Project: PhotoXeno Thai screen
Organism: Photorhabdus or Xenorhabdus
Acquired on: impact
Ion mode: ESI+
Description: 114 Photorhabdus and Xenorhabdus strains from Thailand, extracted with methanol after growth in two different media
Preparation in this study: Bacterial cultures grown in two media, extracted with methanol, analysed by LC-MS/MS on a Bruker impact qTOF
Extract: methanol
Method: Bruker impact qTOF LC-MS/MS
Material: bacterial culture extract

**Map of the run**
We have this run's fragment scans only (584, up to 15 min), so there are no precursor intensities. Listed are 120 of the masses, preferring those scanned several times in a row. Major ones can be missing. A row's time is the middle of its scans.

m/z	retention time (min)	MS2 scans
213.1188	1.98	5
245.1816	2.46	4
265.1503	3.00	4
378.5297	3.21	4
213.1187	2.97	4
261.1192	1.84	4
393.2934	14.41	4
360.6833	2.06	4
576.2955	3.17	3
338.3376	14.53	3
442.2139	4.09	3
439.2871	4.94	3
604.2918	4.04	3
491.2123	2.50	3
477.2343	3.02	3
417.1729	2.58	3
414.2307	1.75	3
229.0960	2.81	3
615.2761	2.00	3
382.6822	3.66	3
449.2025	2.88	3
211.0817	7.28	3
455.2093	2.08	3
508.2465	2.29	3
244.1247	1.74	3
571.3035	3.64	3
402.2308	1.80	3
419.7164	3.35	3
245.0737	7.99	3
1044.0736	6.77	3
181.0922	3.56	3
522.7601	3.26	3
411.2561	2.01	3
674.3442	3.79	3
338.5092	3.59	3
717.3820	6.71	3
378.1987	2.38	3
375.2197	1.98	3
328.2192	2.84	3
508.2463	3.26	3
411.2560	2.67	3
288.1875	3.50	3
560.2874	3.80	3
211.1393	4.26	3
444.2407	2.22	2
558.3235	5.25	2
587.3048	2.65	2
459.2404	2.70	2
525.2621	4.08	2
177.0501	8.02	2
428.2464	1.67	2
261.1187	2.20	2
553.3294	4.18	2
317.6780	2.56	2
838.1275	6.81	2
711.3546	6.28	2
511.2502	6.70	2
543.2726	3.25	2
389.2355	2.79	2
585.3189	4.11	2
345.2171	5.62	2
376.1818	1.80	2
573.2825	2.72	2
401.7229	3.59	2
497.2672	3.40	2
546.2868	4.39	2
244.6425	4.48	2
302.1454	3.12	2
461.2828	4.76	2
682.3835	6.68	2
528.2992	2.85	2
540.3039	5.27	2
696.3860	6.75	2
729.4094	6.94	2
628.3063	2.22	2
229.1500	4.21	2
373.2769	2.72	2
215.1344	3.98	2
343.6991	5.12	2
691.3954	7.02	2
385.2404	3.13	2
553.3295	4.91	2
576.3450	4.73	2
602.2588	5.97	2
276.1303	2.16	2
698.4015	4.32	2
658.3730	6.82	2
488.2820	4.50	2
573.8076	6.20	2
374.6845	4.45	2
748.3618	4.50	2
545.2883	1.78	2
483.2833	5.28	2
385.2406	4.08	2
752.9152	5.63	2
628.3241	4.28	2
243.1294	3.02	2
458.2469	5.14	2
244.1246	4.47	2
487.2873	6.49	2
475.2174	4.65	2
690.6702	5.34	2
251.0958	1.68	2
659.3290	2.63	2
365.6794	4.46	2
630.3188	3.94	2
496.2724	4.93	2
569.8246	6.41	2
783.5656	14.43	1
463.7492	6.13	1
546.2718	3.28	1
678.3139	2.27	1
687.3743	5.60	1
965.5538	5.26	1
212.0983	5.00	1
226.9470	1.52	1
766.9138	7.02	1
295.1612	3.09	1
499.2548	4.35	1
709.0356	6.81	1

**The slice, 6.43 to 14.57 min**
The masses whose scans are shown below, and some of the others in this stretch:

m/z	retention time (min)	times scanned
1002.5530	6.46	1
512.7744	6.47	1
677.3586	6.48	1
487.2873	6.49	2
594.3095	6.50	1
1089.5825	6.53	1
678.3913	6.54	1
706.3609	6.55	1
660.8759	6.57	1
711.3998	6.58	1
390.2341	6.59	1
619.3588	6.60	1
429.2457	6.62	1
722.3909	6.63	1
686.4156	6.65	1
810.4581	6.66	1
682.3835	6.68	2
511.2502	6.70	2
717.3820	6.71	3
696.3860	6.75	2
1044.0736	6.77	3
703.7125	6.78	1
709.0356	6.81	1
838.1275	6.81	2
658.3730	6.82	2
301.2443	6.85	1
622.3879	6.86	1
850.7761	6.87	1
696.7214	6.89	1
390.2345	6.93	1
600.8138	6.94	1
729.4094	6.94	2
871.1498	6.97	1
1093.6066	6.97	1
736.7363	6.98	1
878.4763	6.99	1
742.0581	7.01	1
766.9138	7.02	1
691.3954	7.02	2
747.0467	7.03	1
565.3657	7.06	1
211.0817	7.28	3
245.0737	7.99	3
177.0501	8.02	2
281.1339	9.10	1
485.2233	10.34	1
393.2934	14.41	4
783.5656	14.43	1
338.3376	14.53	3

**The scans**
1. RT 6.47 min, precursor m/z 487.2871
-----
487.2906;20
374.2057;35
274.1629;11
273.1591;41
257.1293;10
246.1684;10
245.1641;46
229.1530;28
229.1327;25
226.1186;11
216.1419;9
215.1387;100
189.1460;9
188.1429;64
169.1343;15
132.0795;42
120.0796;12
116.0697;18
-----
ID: Ion C26H39N4O5+, likely [M+H]+ of C26H38N4O5; structure open.
Fragment ions: m/z 116.0697 C5H10NO2+; m/z 132.0795 C9H10N+; m/z 169.1343 C9H17N2O+; m/z 188.1429 C13H18N+; m/z 226.1186 C10H16N3O3+; m/z 229.1327 C14H17N2O+; m/z 245.1641 C15H21N2O+; m/z 273.1591 C16H21N2O2+; m/z 487.2906 precursor

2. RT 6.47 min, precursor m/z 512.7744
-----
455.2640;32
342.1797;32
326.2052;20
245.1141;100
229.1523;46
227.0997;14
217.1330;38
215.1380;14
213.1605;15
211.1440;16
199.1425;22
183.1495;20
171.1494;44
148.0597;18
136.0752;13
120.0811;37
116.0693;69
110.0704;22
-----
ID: Small ions: 116.0693 C5H10NO2+. Formula: undetermined. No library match.

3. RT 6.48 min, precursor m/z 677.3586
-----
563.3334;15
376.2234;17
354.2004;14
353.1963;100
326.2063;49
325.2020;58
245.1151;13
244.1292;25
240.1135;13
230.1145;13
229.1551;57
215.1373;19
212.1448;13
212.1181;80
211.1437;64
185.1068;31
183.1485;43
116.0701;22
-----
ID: Ion C36H49N6O7+, likely [M+H]+ of C36H48N6O7; structure open. This scan alone may not settle the call.
Fragment ions: m/z 116.0701 C5H10NO2+; m/z 185.1068 C12H13N2+; m/z 211.1437 C11H19N2O2+; m/z 212.1181 C13H14N3+; m/z 240.1135 C14H14N3O+

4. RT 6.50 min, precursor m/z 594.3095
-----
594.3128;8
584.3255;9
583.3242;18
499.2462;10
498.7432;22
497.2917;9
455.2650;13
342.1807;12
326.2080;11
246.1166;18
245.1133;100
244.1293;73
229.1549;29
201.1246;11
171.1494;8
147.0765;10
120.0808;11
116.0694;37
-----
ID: Small ions: 116.0694 C5H10NO2+. Formula: undetermined. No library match.

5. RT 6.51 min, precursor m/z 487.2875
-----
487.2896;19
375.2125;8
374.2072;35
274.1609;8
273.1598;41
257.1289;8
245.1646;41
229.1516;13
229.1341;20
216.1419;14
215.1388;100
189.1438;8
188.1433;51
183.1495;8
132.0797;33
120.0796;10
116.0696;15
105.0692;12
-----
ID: Ion C26H39N4O5+, likely [M+H]+ of C26H38N4O5; structure open.
Fragment ions: m/z 105.0692 C8H9+; m/z 116.0696 C5H10NO2+; m/z 132.0797 C9H10N+; m/z 188.1433 C13H18N+; m/z 229.1341 C14H17N2O+; m/z 245.1646 C15H21N2O+; m/z 273.1598 C16H21N2O2+; m/z 487.2896 precursor

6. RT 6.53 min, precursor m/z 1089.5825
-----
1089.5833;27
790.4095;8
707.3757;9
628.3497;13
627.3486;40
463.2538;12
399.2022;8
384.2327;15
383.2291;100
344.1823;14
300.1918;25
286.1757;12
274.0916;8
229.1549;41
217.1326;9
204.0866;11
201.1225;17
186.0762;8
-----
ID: Ion C55H81N10O13+, likely [M+H]+ of C55H80N10O13; structure open.
Fragment ions: m/z 201.1225 C9H17N2O3+; m/z 217.1326 C13H17N2O+; m/z 1089.5833 precursor
Structure candidates for C55H80N10O13 [M+H]+, most likely first: 50% CCC(C)C(NC(=O)C1CCCN1C(=O)CNC(=O)C1CCCN1C(=O)C(Cc1ccccc1)NC(=O)C1CCCN1C(=O)C(Cc1ccc(O)cc1)NC(=O)C(NC(=O)C(CC(C)C)NC(=O)C(N)CO)C(C)C)C(=O)O; 50% other

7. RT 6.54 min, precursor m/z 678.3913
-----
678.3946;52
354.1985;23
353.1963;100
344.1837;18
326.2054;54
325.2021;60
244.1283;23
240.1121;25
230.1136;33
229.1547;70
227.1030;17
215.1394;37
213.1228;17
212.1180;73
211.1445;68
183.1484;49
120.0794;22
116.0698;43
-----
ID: Small ions: 116.0698 C5H10NO2+. Formula: undetermined. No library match.

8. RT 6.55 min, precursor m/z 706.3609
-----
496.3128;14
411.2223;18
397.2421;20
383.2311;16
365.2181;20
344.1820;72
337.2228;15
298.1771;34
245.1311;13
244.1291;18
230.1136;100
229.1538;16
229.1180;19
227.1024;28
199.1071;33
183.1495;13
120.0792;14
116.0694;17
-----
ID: Small ions: 116.0694 C5H10NO2+. Formula: undetermined. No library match.

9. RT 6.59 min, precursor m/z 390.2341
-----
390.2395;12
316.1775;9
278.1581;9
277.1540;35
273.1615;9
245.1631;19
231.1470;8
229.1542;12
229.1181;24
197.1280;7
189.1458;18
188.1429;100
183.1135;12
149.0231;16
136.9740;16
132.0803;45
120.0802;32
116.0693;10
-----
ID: Tentative composition C21H32N3O4+. This scan alone may not settle the call.
Fragment ions: m/z 116.0693 C5H10NO2+; m/z 132.0803 C9H10N+; m/z 149.0231 C8H5O3+; m/z 183.1135 C9H15N2O2+; m/z 188.1429 C13H18N+; m/z 197.1280 C10H17N2O2+; m/z 229.1181 C10H17N2O4+; m/z 231.1470 C14H19N2O+; m/z 245.1631 C15H21N2O+; m/z 390.2395 precursor

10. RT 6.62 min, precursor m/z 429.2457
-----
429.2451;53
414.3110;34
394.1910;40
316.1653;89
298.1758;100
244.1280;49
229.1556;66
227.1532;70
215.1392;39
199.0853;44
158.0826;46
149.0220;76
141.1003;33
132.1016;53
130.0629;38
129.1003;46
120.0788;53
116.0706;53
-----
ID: Ion C23H33N4O4+, likely [M+H]+ of C23H32N4O4; structure open. This scan alone may not settle the call.
Fragment ions: m/z 116.0706 C5H10NO2+; m/z 130.0629 C9H8N+; m/z 132.1016 C6H14NO2+; m/z 141.1003 C7H13N2O+; m/z 149.0220 C8H5O3+; m/z 199.0853 C12H11N2O+; m/z 227.1532 C15H19N2+; m/z 429.2451 precursor

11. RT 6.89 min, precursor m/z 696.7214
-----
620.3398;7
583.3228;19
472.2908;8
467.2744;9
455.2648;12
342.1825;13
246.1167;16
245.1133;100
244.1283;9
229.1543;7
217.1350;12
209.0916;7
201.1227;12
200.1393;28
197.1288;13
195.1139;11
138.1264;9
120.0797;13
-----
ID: Tentative formulas, best first: C45H94NO3+ 0.23. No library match.

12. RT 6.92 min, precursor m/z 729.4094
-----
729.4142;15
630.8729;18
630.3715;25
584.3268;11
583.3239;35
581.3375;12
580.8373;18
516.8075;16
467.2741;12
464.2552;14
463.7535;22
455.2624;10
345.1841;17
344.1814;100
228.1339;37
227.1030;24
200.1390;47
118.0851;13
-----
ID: Small ions: 118.0851 C5H12NO2+. Formula: undetermined. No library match.

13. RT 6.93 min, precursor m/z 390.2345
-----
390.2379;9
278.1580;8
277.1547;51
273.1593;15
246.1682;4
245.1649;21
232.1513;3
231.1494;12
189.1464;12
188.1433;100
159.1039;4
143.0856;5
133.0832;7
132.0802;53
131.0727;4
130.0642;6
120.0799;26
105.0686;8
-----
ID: Tentative composition C21H32N3O4+.
Fragment ions: m/z 105.0686 C8H9+; m/z 130.0642 C9H8N+; m/z 132.0802 C9H10N+; m/z 143.0856 C11H11+; m/z 188.1433 C13H18N+; m/z 231.1494 C14H19N2O+; m/z 245.1649 C15H21N2O+; m/z 273.1593 C16H21N2O2+; m/z 390.2379 precursor

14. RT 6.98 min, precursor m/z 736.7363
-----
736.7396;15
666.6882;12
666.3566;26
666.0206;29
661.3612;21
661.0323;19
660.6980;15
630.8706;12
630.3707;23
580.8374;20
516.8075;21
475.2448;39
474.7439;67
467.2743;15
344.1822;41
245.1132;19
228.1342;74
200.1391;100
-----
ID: Formula: undetermined. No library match.

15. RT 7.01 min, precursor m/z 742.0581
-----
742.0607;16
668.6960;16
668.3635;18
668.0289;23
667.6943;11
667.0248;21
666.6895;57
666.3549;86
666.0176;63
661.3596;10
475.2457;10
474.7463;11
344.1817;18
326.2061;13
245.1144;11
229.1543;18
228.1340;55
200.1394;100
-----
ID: Losses from the precursor: C2H5NO2 to 667.0248. Formula: undetermined. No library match.

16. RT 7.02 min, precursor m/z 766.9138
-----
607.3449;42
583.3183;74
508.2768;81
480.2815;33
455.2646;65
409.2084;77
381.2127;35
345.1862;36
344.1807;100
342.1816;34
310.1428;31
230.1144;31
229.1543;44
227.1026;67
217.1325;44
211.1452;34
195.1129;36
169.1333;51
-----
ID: Formula: undetermined. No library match.

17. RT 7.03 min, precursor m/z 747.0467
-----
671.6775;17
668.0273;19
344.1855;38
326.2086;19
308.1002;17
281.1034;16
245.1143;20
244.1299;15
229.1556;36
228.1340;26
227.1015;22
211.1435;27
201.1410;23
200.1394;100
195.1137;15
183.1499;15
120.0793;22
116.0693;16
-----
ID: Small ions: 116.0693 C5H10NO2+. Formula: undetermined. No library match.

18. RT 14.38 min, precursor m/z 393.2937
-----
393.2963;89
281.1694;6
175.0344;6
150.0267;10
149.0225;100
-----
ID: Ion C22H42NaO4+, likely [M+Na]+ of C22H42O4; structure open.

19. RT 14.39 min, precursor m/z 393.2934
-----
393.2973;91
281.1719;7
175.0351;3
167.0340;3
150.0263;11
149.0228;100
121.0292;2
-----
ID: Ion C22H42NaO4+, likely [M+Na]+ of C22H42O4; structure open.

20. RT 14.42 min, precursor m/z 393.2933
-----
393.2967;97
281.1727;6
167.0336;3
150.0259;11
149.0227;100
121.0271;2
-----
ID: Ion C22H42NaO4+, likely [M+Na]+ of C22H42O4; structure open.

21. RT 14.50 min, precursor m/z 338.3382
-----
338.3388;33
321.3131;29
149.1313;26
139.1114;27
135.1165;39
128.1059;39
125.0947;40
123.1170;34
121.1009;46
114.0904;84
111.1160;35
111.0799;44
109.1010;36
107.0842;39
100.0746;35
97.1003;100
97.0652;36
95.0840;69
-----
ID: Tentatively the lipid FA 22:1 amide (C22H43NO, [M+H]+).
Fragment ions: m/z 95.0840 C7H11+; m/z 97.0652 C6H9O+; m/z 97.1003 C7H13+; m/z 100.0746 C5H10NO+; m/z 107.0842 C8H11+; m/z 109.1010 C8H13+; m/z 111.0799 C7H11O+; m/z 111.1160 C8H15+; m/z 114.0904 C6H12NO+; m/z 121.1009 C9H13+; m/z 123.1170 C9H15+; m/z 125.0947 C8H13O+; m/z 128.1059 C7H14NO+; m/z 135.1165 C10H15+; m/z 139.1114 C9H15O+; m/z 149.1313 C11H17+; m/z 321.3131 C22H41O+ (NH3 lost); m/z 338.3388 precursor

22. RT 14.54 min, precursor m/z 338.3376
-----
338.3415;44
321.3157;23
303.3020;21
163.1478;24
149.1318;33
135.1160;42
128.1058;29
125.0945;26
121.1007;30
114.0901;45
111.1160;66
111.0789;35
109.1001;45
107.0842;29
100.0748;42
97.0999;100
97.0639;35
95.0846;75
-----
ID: Tentatively the lipid FA 22:1 amide (C22H43NO, [M+H]+).
Fragment ions: m/z 95.0846 C7H11+; m/z 97.0639 C6H9O+; m/z 97.0999 C7H13+; m/z 100.0748 C5H10NO+; m/z 107.0842 C8H11+; m/z 109.1001 C8H13+; m/z 111.0789 C7H11O+; m/z 111.1160 C8H15+; m/z 114.0901 C6H12NO+; m/z 121.1007 C9H13+; m/z 125.0945 C8H13O+; m/z 128.1058 C7H14NO+; m/z 135.1160 C10H15+; m/z 149.1318 C11H17+; m/z 163.1478 C12H19+; m/z 303.3020 C22H39+ (H2O + NH3 lost); m/z 321.3157 C22H41O+ (NH3 lost); m/z 338.3415 precursor

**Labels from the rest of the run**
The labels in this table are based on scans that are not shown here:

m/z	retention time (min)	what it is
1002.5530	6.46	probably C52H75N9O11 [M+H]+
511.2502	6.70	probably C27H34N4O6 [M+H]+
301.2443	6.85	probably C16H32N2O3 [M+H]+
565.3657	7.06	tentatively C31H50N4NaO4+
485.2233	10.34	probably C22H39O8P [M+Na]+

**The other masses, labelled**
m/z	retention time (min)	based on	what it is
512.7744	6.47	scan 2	unknown
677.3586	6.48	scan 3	probably C36H48N6O7 [M+H]+
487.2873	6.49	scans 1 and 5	probably C26H38N4O5 [M+H]+
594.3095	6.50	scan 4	unknown
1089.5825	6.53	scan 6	probably C55H80N10O13 [M+H]+
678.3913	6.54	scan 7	unknown
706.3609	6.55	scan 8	unknown
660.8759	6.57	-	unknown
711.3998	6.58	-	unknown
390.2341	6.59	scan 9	tentatively C21H32N3O4+
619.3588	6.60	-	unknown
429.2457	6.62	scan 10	probably C23H32N4O4 [M+H]+
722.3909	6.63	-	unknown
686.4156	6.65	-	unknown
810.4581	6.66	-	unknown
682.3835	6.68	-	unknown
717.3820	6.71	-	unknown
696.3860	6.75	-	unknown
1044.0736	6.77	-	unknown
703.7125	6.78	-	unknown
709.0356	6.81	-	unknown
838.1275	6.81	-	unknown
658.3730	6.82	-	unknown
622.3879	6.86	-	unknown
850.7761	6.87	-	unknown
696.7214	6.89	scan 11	unknown
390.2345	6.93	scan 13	tentatively C21H32N3O4+
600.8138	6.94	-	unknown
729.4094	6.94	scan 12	unknown
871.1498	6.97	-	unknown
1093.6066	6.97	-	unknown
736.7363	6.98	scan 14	unknown
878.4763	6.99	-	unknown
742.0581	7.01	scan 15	unknown
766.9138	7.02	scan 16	unknown
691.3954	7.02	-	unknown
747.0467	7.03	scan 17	unknown
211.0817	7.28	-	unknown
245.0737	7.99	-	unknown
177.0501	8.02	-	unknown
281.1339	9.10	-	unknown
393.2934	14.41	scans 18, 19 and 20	probably C22H42O4 [M+Na]+
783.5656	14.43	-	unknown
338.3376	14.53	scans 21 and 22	tentatively FA 22:1 amide, C22H43NO [M+H]+, usually a lab contaminant